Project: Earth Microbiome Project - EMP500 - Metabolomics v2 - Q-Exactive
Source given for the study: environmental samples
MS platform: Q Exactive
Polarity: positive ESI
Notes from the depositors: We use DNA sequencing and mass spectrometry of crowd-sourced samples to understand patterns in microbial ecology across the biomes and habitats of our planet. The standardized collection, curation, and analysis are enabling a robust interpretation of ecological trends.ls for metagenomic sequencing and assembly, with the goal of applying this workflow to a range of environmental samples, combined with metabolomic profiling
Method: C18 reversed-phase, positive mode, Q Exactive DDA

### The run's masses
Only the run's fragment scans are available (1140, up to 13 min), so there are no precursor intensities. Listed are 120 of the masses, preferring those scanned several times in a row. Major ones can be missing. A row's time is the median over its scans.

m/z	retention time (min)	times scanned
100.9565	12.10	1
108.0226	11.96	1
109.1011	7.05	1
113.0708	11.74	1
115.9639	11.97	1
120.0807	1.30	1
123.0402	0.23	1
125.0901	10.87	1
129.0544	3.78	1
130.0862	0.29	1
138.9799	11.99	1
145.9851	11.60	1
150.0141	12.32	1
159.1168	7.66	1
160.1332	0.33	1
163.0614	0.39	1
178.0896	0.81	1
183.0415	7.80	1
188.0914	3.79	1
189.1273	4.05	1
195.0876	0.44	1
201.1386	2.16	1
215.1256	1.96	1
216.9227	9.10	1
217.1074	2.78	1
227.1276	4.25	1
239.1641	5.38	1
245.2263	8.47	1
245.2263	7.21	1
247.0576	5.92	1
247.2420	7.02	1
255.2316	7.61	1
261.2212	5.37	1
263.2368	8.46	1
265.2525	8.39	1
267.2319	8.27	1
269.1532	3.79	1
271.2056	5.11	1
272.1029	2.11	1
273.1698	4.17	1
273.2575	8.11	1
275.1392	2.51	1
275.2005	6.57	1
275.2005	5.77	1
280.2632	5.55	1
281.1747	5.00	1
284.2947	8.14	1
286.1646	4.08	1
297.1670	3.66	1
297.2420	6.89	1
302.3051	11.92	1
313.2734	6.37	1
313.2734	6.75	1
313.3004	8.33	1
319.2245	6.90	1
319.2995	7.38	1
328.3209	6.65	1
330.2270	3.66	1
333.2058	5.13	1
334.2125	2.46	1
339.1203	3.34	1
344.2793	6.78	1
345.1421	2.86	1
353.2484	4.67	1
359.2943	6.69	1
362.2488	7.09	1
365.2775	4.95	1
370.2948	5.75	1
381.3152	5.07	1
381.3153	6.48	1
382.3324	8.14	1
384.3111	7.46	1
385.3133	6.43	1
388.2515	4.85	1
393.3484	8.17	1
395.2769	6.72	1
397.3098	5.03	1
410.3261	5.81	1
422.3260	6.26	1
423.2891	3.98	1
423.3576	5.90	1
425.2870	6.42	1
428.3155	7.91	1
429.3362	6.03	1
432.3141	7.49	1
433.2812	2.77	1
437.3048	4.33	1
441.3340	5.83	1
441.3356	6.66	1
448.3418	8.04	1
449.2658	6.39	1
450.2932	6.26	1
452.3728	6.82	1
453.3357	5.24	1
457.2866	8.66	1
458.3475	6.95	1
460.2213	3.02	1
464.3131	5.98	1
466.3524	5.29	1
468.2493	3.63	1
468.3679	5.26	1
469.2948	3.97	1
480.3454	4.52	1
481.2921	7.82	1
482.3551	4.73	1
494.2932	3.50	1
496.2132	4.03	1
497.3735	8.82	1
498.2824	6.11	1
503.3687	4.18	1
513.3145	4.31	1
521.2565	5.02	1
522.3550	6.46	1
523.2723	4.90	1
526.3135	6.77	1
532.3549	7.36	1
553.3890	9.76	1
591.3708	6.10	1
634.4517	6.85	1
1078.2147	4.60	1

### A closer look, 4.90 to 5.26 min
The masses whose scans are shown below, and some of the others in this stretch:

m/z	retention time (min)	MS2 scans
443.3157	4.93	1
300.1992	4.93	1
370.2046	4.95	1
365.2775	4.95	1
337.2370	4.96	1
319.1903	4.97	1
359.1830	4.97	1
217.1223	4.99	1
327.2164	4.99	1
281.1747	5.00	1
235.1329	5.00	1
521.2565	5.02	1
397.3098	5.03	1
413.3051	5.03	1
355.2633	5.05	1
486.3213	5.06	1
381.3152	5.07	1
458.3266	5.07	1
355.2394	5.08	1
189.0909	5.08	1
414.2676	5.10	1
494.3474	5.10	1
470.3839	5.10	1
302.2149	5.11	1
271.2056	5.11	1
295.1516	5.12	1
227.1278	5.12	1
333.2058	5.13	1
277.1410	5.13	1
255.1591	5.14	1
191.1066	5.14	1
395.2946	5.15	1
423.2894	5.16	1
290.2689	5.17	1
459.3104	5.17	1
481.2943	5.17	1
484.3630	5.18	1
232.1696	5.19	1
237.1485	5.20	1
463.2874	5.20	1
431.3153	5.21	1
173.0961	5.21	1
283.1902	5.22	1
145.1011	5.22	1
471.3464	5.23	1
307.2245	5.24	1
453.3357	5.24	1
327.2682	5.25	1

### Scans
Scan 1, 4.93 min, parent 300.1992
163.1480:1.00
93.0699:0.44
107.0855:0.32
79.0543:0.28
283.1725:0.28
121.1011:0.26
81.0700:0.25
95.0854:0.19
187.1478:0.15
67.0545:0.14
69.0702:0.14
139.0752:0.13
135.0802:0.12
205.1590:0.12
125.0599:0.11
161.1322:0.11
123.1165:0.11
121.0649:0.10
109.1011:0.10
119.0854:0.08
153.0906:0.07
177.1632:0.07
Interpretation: Ion formula C16H30NO2S+; adduct and structure open.
Annotated peaks: 283.1725 C16H27O2S+ (NH3 lost); 205.1590 C14H21O+; 187.1478 C14H19+; 177.1632 C13H21+; 163.1480 C12H19+; 161.1322 C12H17+; 153.0906 C9H13O2+; 139.0752 C8H11O2+; 135.0802 C9H11O+; 125.0599 C7H9O2+; 123.1165 C9H15+; 121.1011 C9H13+; 121.0649 C8H9O+; 119.0854 C9H11+; 109.1011 C8H13+; 107.0855 C8H11+; 95.0854 C7H11+; 93.0699 C7H9+; 81.0700 C6H9+; 79.0543 C6H7+; 69.0702 C5H9+; 67.0545 C5H7+

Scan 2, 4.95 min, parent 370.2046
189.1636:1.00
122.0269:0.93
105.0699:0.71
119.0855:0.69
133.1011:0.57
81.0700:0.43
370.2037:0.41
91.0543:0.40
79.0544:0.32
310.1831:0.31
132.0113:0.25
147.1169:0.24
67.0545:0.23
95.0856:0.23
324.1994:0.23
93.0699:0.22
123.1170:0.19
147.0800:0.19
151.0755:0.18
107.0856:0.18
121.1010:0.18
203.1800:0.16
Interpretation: Ion C19H32NO4S+, likely [M+H]+ of C19H31NO4S; structure open.
Possible structures for C19H31NO4S [M+H]+ (probability): CCCCCCCC=CC=CC=CC(CC(=O)O)SCC(N)C(=O)O (in silico), p=0.14; something else, p=0.86
Annotated peaks: 370.2037 C19H32NO4S+ precursor; 324.1994 C18H30NO2S+ (CH2O2 lost); 310.1831 C17H28NO2S+ (C2H4O2 lost); 203.1800 C15H23+; 189.1636 C14H21+; 151.0755 C9H11O2+; 147.1169 C11H15+; 147.0800 C10H11O+; 133.1011 C10H13+; 132.0113 C4H6NO2S+; 123.1170 C9H15+; 122.0269 C3H8NO2S+; 121.1010 C9H13+; 119.0855 C9H11+; 107.0856 C8H11+; 105.0699 C8H9+; 95.0856 C7H11+; 93.0699 C7H9+; 91.0543 C7H7+; 81.0700 C6H9+; 79.0544 C6H7+; 67.0545 C5H7+

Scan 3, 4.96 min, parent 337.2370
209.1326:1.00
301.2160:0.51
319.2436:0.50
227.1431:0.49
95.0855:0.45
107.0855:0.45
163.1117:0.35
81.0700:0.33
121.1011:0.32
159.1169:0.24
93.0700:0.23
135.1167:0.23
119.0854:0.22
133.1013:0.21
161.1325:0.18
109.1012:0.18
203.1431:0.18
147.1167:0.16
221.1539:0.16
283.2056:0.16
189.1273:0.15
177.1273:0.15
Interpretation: Best ion formula, uncertain: C20H33O4+.
Annotated peaks: 301.2160 C20H29O2+ (2 H2O lost); 283.2056 C20H27O+ (3 H2O lost); 221.1539 C14H21O2+; 203.1431 C14H19O+; 189.1273 C13H17O+; 177.1273 C12H17O+; 163.1117 C11H15O+; 161.1325 C12H17+; 159.1169 C12H15+; 147.1167 C11H15+; 135.1167 C10H15+; 133.1013 C10H13+; 121.1011 C9H13+; 119.0854 C9H11+; 109.1012 C8H13+; 107.0855 C8H11+; 95.0855 C7H11+; 93.0700 C7H9+; 81.0700 C6H9+

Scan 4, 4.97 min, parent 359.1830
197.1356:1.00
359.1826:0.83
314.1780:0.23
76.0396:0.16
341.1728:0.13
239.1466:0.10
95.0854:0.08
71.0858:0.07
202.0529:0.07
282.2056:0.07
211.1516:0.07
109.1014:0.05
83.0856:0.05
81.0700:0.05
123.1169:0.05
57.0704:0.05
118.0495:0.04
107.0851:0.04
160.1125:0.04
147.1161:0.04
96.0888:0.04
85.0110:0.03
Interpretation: Best ion formula, uncertain: C19H28NaO5+. A better scan would help confirm this. Some main peaks are unassigned, so the spectrum may be mixed.

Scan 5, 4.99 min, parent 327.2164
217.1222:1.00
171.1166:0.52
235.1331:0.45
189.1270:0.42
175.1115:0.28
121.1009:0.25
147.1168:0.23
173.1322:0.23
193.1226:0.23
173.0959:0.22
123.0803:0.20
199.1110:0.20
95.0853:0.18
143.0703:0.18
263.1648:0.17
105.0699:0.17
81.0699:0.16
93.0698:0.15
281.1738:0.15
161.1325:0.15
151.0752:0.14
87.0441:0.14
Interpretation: Ion formula C18H31O5+; adduct and structure open. A better scan would help confirm this.
Annotated peaks: 281.1738 C16H25O4+ (C2H6O lost); 263.1648 C16H23O3+; 193.1226 C12H17O2+; 175.1115 C12H15O+; 173.1322 C13H17+; 173.0959 C12H13O+; 171.1166 C13H15+; 161.1325 C12H17+; 151.0752 C9H11O2+; 147.1168 C11H15+; 143.0703 C7H11O3+; 123.0803 C8H11O+; 121.1009 C9H13+; 105.0699 C8H9+; 95.0853 C7H11+; 93.0698 C7H9+; 87.0441 C4H7O2+; 81.0699 C6H9+

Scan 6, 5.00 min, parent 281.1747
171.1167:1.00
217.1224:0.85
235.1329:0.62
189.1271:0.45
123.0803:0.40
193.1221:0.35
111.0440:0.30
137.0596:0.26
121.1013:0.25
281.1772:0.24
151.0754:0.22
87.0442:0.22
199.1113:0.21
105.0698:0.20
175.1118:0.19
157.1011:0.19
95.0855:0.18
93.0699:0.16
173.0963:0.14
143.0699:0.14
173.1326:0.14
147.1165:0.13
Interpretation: Ion formula C16H25O4+; adduct and structure open. A better scan would help confirm this.
Annotated peaks: 281.1772 C16H25O4+ precursor; 235.1329 C14H19O3+ (C2H6O lost); 217.1224 C14H17O2+; 199.1113 C14H15O+; 193.1221 C12H17O2+ (C4H8O2 lost); 189.1271 C13H17O+ (C3H8O3 lost); 175.1118 C12H15O+; 173.1326 C13H17+; 171.1167 C13H15+; 151.0754 C9H11O2+; 147.1165 C11H15+; 143.0699 C7H11O3+; 137.0596 C8H9O2+; 123.0803 C8H11O+; 121.1013 C9H13+; 111.0440 C6H7O2+; 105.0698 C8H9+; 95.0855 C7H11+; 93.0699 C7H9+; 87.0442 C4H7O2+

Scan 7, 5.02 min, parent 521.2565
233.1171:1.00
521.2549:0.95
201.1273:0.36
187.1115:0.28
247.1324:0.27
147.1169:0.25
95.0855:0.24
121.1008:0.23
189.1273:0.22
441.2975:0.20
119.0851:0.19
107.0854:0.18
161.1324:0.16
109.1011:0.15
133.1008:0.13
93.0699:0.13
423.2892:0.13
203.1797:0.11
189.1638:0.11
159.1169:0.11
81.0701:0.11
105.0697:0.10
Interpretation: Ranked ion formulas (unconfirmed): C28H41O7S+, score 0.84; C28H43O5P2+, score 0.10. Assuming C28H41O7S+: fragments: 423.2892 C28H39O3+, 247.1324 C15H19O3+, 233.1171 C14H17O3+, 203.1797 C15H23+, 201.1273 C14H17O+, 189.1638 C14H21+, 189.1273 C13H17O+, 187.1115 C13H15O+, 161.1324 C12H17+, 159.1169 C12H15+, 147.1169 C11H15+, 133.1008 C10H13+, 121.1008 C9H13+, 119.0851 C9H11+, 109.1011 C8H13+, 107.0854 C8H11+, 105.0697 C8H9+, 95.0855 C7H11+, 93.0699 C7H9+, 81.0701 C6H9+.

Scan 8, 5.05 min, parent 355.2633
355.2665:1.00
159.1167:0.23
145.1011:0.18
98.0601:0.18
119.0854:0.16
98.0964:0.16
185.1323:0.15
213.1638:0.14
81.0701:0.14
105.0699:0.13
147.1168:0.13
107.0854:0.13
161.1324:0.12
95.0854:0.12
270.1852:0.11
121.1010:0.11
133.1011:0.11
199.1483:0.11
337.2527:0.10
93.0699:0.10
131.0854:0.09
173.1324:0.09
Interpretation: Neutral losses: H2O to 337.2527. Low-mass fragments fit 173.1324 C13H17+, 161.1324 C12H17+, 159.1167 C12H15+, 147.1168 C11H15+, 145.1011 C11H13+, 133.1011 C10H13+, 131.0854 C10H11+, 121.1010 C9H13+, 119.0854 C9H11+, 107.0854 C8H11+, 105.0699 C8H9+, 98.0964 C6H12N+, 98.0601 C5H8NO+, 95.0854 C7H11+, 93.0699 C7H9+, 81.0701 C6H9+.

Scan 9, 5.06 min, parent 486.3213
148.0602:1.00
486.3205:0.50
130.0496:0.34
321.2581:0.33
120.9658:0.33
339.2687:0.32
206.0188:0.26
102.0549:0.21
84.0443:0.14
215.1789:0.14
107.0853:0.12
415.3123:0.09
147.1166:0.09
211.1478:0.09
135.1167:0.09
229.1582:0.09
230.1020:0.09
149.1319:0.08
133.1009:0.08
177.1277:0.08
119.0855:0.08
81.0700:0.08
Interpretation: Ion formula C29H44NO5+; adduct and structure open. Likely class: Steroids and steroid derivatives.
Annotated peaks: 486.3205 C29H44NO5+ precursor; 339.2687 C24H35O+; 321.2581 C24H33+; 230.1020 C10H16NO5+; 229.1582 C16H21O+; 215.1789 C16H23+; 211.1478 C16H19+; 177.1277 C12H17O+; 149.1319 C11H17+; 148.0602 C5H10NO4+; 147.1166 C11H15+; 135.1167 C10H15+; 133.1009 C10H13+; 130.0496 C5H8NO3+; 119.0855 C9H11+; 107.0853 C8H11+; 102.0549 C4H8NO2+; 84.0443 C4H6NO+; 81.0700 C6H9+

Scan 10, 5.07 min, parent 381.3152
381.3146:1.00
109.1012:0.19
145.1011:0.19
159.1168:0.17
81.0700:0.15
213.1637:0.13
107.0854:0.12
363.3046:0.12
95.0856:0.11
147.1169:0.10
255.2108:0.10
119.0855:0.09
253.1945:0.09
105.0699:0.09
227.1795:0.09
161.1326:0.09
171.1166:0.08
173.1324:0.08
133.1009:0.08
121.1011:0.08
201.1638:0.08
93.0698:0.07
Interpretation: Level 3: related to the [M+H-H2O]+ ion of 22R-hydroxycholesterol (LMST01010086), CC(C)CCC(O)C(C)C1CCC2C3CC=C4CC(O)CCC4(C)C3CCC12C, with -H4 (-4.0313 Da). 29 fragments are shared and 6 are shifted. Ion formula C27H41O+. The link is tentative.
Annotated peaks: 381.3146 C27H41O+ precursor; 363.3046 C27H39+ (H2O lost); 255.2108 C19H27+; 253.1945 C19H25+; 227.1795 C17H23+; 213.1637 C16H21+; 201.1638 C15H21+; 173.1324 C13H17+; 171.1166 C13H15+; 161.1326 C12H17+; 159.1168 C12H15+; 147.1169 C11H15+; 145.1011 C11H13+; 133.1009 C10H13+; 121.1011 C9H13+; 119.0855 C9H11+; 109.1012 C8H13+; 107.0854 C8H11+; 105.0699 C8H9+; 95.0856 C7H11+; 93.0698 C7H9+; 81.0700 C6H9+

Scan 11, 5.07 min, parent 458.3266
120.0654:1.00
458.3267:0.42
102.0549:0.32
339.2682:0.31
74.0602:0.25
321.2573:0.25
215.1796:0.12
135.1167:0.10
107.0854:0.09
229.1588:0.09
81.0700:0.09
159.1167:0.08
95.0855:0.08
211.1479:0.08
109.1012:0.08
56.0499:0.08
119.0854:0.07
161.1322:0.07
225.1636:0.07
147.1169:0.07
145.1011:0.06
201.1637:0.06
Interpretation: Ion formula C28H44NO4+; adduct and structure open. Likely class: Steroids and steroid derivatives.
Annotated peaks: 458.3267 C28H44NO4+ precursor; 339.2682 C24H35O+; 321.2573 C24H33+; 229.1588 C16H21O+; 225.1636 C17H21+; 215.1796 C16H23+; 211.1479 C16H19+; 201.1637 C15H21+; 161.1322 C12H17+; 159.1167 C12H15+; 147.1169 C11H15+; 145.1011 C11H13+; 135.1167 C10H15+; 120.0654 C4H10NO3+; 119.0854 C9H11+; 109.1012 C8H13+; 107.0854 C8H11+; 102.0549 C4H8NO2+; 95.0855 C7H11+; 81.0700 C6H9+; 74.0602 C3H8NO+; 56.0499 C3H6N+

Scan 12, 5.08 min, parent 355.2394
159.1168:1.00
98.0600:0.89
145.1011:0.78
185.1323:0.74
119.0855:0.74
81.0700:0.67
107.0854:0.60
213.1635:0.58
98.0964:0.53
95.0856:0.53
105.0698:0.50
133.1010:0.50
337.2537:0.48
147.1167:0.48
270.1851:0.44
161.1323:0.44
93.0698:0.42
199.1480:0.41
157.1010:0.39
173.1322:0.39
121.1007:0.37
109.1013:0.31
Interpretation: Low-mass fragments fit 173.1322 C13H17+, 161.1323 C12H17+, 159.1168 C12H15+, 157.1010 C12H13+, 147.1167 C11H15+, 145.1011 C11H13+, 133.1010 C10H13+, 121.1007 C9H13+, 119.0855 C9H11+, 109.1013 C8H13+, 107.0854 C8H11+, 105.0698 C8H9+, 98.0964 C6H12N+, 98.0600 C5H8NO+, 95.0856 C7H11+, 93.0698 C7H9+, 81.0700 C6H9+.

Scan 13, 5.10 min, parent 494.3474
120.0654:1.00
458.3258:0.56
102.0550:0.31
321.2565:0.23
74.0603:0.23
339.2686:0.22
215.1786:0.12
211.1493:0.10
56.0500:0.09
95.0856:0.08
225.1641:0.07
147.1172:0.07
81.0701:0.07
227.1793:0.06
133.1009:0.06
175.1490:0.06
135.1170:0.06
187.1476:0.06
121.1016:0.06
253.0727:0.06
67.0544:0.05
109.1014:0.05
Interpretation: Ion C28H48NO6+, likely [M+H]+ of C28H47NO6; structure open. Likely class: Steroids and steroid derivatives.
Possible structures for C28H47NO6 [M+H]+ (probability): CC(O)C(NC(=O)CCC(C)C1CCC2C3C(O)CC4CCCCC4(C)C3CC(O)C12C)C(=O)O (in silico), p=0.06; Thr-DCA, CC(O)C(NC(=O)CCC(C)C1CCC2C3CCC4CC(O)CCC4(C)C3CC(O)C12C)C(=O)O, p=0.06; something else, p=0.88
Annotated peaks: 458.3258 C28H44NO4+ (2 H2O lost); 227.1793 C17H23+; 225.1641 C17H21+; 215.1786 C16H23+; 187.1476 C14H19+; 147.1172 C11H15+; 135.1170 C10H15+; 133.1009 C10H13+; 121.1016 C9H13+; 120.0654 C4H10NO3+; 109.1014 C8H13+; 102.0550 C4H8NO2+; 95.0856 C7H11+; 81.0701 C6H9+; 74.0603 C3H8NO+; 67.0544 C5H7+; 56.0500 C3H6N+

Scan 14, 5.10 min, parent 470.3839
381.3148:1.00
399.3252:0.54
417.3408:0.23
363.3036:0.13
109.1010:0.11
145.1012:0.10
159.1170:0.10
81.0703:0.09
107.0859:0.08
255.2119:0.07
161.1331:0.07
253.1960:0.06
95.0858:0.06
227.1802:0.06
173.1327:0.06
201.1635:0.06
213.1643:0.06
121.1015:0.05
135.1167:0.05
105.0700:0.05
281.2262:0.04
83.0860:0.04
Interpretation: Ion C27H52NO5+, likely [M+NH4]+ of C27H48O5; structure open. Likely class: Steroids and steroid derivatives.
Possible structures for C27H48O5 [M+NH4]+ (probability): 5beta-Bufol, CC(CCCC(C)(O)CO)C1CCC2C3C(O)CC4CC(O)CCC4(C)C3CC(O)C12C, p=0.14; 5b-Cholestane-3a,7a,12a,24,25-pentol, CC(CCC(O)C(C)(C)O)C1CCC2C3C(O)CC4CC(O)CCC4(C)C3CC(O)C12C, p=0.08; 5b-Cholestane-3a,7a,12a,23R,25-pentol, CC(CC(O)CC(C)(C)O)C1CCC2C3C(O)CC4CC(O)CCC4(C)C3CC(O)C12C, p=0.05; 5beta-cholestane-3alpha,7alpha,12alpha,24,26-pentol, CC(CO)C(O)CCC(C)C1CCC2C3C(O)CC4CC(O)CCC4(C)C3CC(O)C12C, p=0.04; something else, p=0.69
Annotated peaks: 399.3252 C27H43O2+; 381.3148 C27H41O+; 227.1802 C17H23+; 213.1643 C16H21+; 201.1635 C15H21+; 173.1327 C13H17+; 161.1331 C12H17+; 159.1170 C12H15+; 145.1012 C11H13+; 135.1167 C10H15+; 121.1015 C9H13+; 109.1010 C8H13+; 107.0859 C8H11+; 105.0700 C8H9+; 95.0858 C7H11+; 83.0860 C6H11+; 81.0703 C6H9+

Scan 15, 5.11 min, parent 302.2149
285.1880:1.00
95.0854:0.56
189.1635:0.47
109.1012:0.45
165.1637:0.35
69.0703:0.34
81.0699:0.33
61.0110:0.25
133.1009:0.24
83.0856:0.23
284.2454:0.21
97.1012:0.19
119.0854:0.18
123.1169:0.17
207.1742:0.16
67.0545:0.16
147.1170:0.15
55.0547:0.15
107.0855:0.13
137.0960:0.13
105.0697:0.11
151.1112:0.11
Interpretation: Best ion formula, uncertain: C16H32NO2S+.
Annotated peaks: 285.1880 C16H29O2S+ (NH3 lost); 207.1742 C14H23O+; 189.1635 C14H21+; 165.1637 C12H21+; 151.1112 C10H15O+; 147.1170 C11H15+; 137.0960 C9H13O+; 133.1009 C10H13+; 123.1169 C9H15+; 119.0854 C9H11+; 109.1012 C8H13+; 107.0855 C8H11+; 105.0697 C8H9+; 97.1012 C7H13+; 95.0854 C7H11+; 83.0856 C6H11+; 81.0699 C6H9+; 69.0703 C5H9+; 67.0545 C5H7+; 61.0110 C2H5S+; 55.0547 C4H7+

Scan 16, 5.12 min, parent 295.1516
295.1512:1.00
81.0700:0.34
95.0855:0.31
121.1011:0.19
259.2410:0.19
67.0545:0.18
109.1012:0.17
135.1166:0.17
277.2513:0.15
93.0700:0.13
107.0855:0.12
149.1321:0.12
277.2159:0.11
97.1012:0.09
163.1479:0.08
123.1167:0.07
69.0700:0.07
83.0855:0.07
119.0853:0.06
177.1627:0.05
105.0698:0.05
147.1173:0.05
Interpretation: Best ion formula, uncertain: C14H24NaO5+.
Annotated peaks: 295.1512 C14H24NaO5+ precursor; 177.1627 C13H21+; 163.1479 C12H19+; 149.1321 C11H17+; 147.1173 C11H15+; 135.1166 C10H15+; 123.1167 C9H15+; 121.1011 C9H13+; 119.0853 C9H11+; 109.1012 C8H13+; 107.0855 C8H11+; 105.0698 C8H9+; 97.1012 C7H13+; 95.0855 C7H11+; 93.0700 C7H9+; 83.0855 C6H11+; 81.0700 C6H9+; 69.0700 C5H9+; 67.0545 C5H7+

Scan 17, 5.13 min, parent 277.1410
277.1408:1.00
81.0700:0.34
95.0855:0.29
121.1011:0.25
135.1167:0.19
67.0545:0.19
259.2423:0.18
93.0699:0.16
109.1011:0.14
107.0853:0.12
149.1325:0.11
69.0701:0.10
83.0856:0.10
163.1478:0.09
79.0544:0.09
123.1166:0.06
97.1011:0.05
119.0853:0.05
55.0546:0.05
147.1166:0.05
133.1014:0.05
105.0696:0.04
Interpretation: Ion C14H22NaO4+, likely [M+Na]+ of C14H22O4; structure open.
Annotated peaks: 277.1408 C14H22NaO4+ precursor; 163.1478 C12H19+; 149.1325 C11H17+; 147.1166 C11H15+; 135.1167 C10H15+; 133.1014 C10H13+; 123.1166 C9H15+; 121.1011 C9H13+; 119.0853 C9H11+; 109.1011 C8H13+; 107.0853 C8H11+; 105.0696 C8H9+; 97.1011 C7H13+; 95.0855 C7H11+; 93.0699 C7H9+; 83.0856 C6H11+; 81.0700 C6H9+; 79.0544 C6H7+; 69.0701 C5H9+; 67.0545 C5H7+; 55.0546 C4H7+

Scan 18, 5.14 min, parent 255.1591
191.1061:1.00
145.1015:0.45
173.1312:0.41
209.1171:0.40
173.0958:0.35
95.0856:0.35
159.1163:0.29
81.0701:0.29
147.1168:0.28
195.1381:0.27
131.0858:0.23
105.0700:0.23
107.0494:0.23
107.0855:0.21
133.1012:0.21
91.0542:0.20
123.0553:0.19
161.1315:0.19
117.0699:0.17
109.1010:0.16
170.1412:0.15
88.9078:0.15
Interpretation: Elutes with scan 17, and the two masses fit one molecule, C14H22O4, as [M+Na]+ there and [M+H]+ here. So this ion is probably C14H23O4+.
Annotated peaks: 209.1171 C12H17O3+ (C2H6O lost); 195.1381 C12H19O2+ (C2H4O2 lost); 191.1061 C12H15O2+; 173.0958 C12H13O+; 161.1315 C12H17+ (C2H6O4 lost); 159.1163 C12H15+; 147.1168 C11H15+; 145.1015 C11H13+; 133.1012 C10H13+; 131.0858 C10H11+; 117.0699 C9H9+; 109.1010 C8H13+; 107.0855 C8H11+; 107.0494 C7H7O+; 105.0700 C8H9+; 95.0856 C7H11+; 91.0542 C7H7+; 81.0701 C6H9+

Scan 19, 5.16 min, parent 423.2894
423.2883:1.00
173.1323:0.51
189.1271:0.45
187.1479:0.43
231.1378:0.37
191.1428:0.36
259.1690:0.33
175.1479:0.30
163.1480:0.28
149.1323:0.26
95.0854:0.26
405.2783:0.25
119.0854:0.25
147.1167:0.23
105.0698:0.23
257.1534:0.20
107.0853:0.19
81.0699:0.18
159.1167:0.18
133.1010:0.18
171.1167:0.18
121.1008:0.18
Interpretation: Ion formula C28H39O3+; adduct and structure open.
Annotated peaks: 423.2883 C28H39O3+ precursor; 405.2783 C28H37O2+ (H2O lost); 259.1690 C17H23O2+; 257.1534 C17H21O2+; 231.1378 C15H19O2+; 191.1428 C13H19O+; 189.1271 C13H17O+; 187.1479 C14H19+; 175.1479 C13H19+; 173.1323 C13H17+; 171.1167 C13H15+; 163.1480 C12H19+; 159.1167 C12H15+; 149.1323 C11H17+; 147.1167 C11H15+; 133.1010 C10H13+; 121.1008 C9H13+; 119.0854 C9H11+; 107.0853 C8H11+; 105.0698 C8H9+; 95.0854 C7H11+; 81.0699 C6H9+

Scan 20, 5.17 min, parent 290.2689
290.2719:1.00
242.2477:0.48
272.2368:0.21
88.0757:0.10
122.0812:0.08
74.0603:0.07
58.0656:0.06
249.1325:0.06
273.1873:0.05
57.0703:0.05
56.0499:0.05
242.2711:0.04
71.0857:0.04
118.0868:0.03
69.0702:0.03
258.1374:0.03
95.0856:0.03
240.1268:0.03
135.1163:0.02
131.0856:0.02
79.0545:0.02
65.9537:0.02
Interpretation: Low-mass fragments fit 122.0812 C4H12NO3+, 88.0757 C4H10NO+, 74.0603 C3H8NO+, 71.0857 C5H11+, 69.0702 C5H9+, 58.0656 C3H8N+, 57.0703 C4H9+, 56.0499 C3H6N+.

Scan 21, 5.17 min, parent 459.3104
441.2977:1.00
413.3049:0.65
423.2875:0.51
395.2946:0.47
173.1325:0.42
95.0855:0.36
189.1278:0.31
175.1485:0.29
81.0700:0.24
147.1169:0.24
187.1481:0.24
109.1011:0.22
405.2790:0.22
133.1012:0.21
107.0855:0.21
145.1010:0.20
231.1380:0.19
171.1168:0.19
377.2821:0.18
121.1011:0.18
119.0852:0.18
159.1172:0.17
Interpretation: Ion formula C28H43O5+; adduct and structure open.
Annotated peaks: 413.3049 C27H41O3+ (CH2O2 lost); 405.2790 C28H37O2+ (3 H2O lost); 395.2946 C27H39O2+ (CH2O2 + H2O lost); 231.1380 C15H19O2+; 189.1278 C13H17O+; 187.1481 C14H19+; 175.1485 C13H19+; 173.1325 C13H17+; 171.1168 C13H15+; 159.1172 C12H15+; 147.1169 C11H15+; 145.1010 C11H13+; 133.1012 C10H13+; 121.1011 C9H13+; 119.0852 C9H11+; 109.1011 C8H13+; 107.0855 C8H11+; 95.0855 C7H11+; 81.0700 C6H9+

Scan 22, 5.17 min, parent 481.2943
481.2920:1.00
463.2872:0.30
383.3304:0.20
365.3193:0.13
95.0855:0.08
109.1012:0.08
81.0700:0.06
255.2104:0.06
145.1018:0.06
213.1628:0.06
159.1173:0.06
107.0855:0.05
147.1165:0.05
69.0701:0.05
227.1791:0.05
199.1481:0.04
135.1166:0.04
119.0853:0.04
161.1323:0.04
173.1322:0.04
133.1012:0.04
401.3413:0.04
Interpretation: Best ion formula, uncertain: C28H42NaO5+. Another ion of the same compound would help confirm this.
Annotated peaks: 481.2920 C28H42NaO5+ precursor; 255.2104 C19H27+; 227.1791 C17H23+; 213.1628 C16H21+; 199.1481 C15H19+; 173.1322 C13H17+; 161.1323 C12H17+; 159.1173 C12H15+; 147.1165 C11H15+; 145.1018 C11H13+; 135.1166 C10H15+; 133.1012 C10H13+; 119.0853 C9H11+; 109.1012 C8H13+; 107.0855 C8H11+; 95.0855 C7H11+; 81.0700 C6H9+; 69.0701 C5H9+

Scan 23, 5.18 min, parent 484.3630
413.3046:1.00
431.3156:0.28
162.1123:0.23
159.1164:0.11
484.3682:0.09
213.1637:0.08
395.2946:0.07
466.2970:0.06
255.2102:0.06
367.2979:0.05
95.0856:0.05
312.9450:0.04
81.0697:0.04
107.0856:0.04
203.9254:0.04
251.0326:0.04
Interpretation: Ion formula C27H50NO6+; adduct and structure open. Likely class: Steroids and steroid derivatives.
Annotated peaks: 484.3682 C27H50NO6+ precursor; 431.3156 C27H43O4+ (2 H2O + NH3 lost); 413.3046 C27H41O3+; 395.2946 C27H39O2+; 255.2102 C19H27+; 213.1637 C16H21+; 162.1123 C7H16NO3+; 159.1164 C12H15+; 107.0856 C8H11+; 95.0856 C7H11+; 81.0697 C6H9+

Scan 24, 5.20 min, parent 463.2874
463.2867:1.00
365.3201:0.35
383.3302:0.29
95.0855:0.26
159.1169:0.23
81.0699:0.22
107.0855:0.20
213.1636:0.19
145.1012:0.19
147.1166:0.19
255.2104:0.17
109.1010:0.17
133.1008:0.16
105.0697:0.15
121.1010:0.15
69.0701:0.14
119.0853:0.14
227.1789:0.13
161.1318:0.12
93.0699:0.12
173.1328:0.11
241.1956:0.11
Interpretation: Ion C27H43O4S+, likely [M+H-2H2O]+ of C27H46O6S; structure open. Likely class: Steroids and steroid derivatives.
Annotated peaks: 463.2867 C27H43O4S+ precursor; 383.3302 C27H43O+ (SO3 lost); 365.3201 C27H41+ (H2O4S lost); 255.2104 C19H27+; 241.1956 C18H25+; 227.1789 C17H23+; 213.1636 C16H21+; 173.1328 C13H17+; 161.1318 C12H17+; 159.1169 C12H15+; 147.1166 C11H15+; 145.1012 C11H13+; 133.1008 C10H13+; 121.1010 C9H13+; 119.0853 C9H11+; 109.1010 C8H13+; 107.0855 C8H11+; 105.0697 C8H9+; 95.0855 C7H11+; 93.0699 C7H9+; 81.0699 C6H9+; 69.0701 C5H9+

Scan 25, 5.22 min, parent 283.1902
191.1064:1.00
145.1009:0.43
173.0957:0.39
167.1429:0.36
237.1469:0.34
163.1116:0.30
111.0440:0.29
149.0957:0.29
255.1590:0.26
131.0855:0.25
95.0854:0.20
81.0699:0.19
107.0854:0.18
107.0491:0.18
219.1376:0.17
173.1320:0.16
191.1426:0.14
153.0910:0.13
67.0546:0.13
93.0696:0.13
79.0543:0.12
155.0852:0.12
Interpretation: Ion C16H27O4+, likely [M+H]+ of C16H26O4; structure open.
Annotated peaks: 255.1590 C14H23O4+ (C2H4 lost); 219.1376 C14H19O2+; 191.1426 C13H19O+ (C3H8O3 lost); 173.1320 C13H17+; 167.1429 C11H19O+; 163.1116 C11H15O+; 155.0852 C12H11+; 153.0910 C9H13O2+; 149.0957 C10H13O+; 145.1009 C11H13+; 131.0855 C10H11+; 111.0440 C6H7O2+; 107.0854 C8H11+; 107.0491 C7H7O+; 95.0854 C7H11+; 93.0696 C7H9+; 81.0699 C6H9+; 79.0543 C6H7+; 67.0546 C5H7+

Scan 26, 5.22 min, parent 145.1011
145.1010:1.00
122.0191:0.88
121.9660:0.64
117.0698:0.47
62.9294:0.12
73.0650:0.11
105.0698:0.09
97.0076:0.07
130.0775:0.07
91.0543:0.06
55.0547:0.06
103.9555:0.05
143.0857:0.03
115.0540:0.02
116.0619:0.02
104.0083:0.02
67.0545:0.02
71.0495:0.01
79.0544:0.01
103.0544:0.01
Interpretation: Ion formula C11H13+; adduct and structure open. A better scan would help confirm this. Some main peaks are unassigned, so the spectrum may be mixed.

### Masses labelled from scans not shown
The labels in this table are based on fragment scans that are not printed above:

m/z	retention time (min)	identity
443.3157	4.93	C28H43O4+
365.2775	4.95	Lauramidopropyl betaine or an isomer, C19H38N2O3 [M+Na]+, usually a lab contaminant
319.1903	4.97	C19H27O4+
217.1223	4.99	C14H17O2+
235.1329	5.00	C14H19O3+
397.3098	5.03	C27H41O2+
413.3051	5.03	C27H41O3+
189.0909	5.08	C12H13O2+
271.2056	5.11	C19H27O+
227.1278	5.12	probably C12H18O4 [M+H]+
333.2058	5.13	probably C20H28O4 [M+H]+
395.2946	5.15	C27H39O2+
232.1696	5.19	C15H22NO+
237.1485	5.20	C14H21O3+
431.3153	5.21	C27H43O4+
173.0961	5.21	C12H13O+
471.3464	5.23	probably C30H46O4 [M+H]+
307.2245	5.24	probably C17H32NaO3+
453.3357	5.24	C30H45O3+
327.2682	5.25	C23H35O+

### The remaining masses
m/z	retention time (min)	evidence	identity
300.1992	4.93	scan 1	C16H30NO2S+
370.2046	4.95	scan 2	probably C19H31NO4S [M+H]+
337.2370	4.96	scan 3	tentatively C20H33O4+
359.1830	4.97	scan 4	tentatively C19H28NaO5+ (the spectrum may be mixed)
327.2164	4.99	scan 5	probably C18H31O5+
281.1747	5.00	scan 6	probably C16H25O4+
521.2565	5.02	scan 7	no label
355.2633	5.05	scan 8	no label
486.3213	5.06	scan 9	C29H44NO5+
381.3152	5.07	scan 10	C27H41O+
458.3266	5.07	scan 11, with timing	probably [M+H-2H2O]+ of the molecule that gives 494.3474 (C28H47NO6)
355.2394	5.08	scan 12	no label
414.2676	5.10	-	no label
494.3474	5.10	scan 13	probably C28H47NO6 [M+H]+
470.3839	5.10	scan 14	probably C27H48O5 [M+NH4]+
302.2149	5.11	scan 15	tentatively C16H32NO2S+
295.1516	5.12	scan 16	tentatively C14H24NaO5+
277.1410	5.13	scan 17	probably C14H22O4 [M+Na]+
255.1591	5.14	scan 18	tentatively C14H23O4+
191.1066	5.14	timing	probably [M+H-2H2O]+ of the molecule that gives 227.1278 (C12H18O4)
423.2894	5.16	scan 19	C28H39O3+
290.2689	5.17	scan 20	no label
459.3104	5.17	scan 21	C28H43O5+
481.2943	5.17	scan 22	tentatively C28H42NaO5+
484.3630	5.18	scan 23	C27H50NO6+
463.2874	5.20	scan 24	probably C27H46O6S [M+H-2H2O]+
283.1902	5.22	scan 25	probably C16H26O4 [M+H]+
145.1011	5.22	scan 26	probably C11H13+ (the spectrum may be mixed)

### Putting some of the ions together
- At 5.10 min, 2 masses probably come from one molecule, C28H47NO6: 494.3474 [M+H]+ and 458.3266 [M+H-2H2O]+.
- At 5.12 min, 2 masses probably come from one molecule, C12H18O4: 227.1278 [M+H]+ and 191.1066 [M+H-2H2O]+.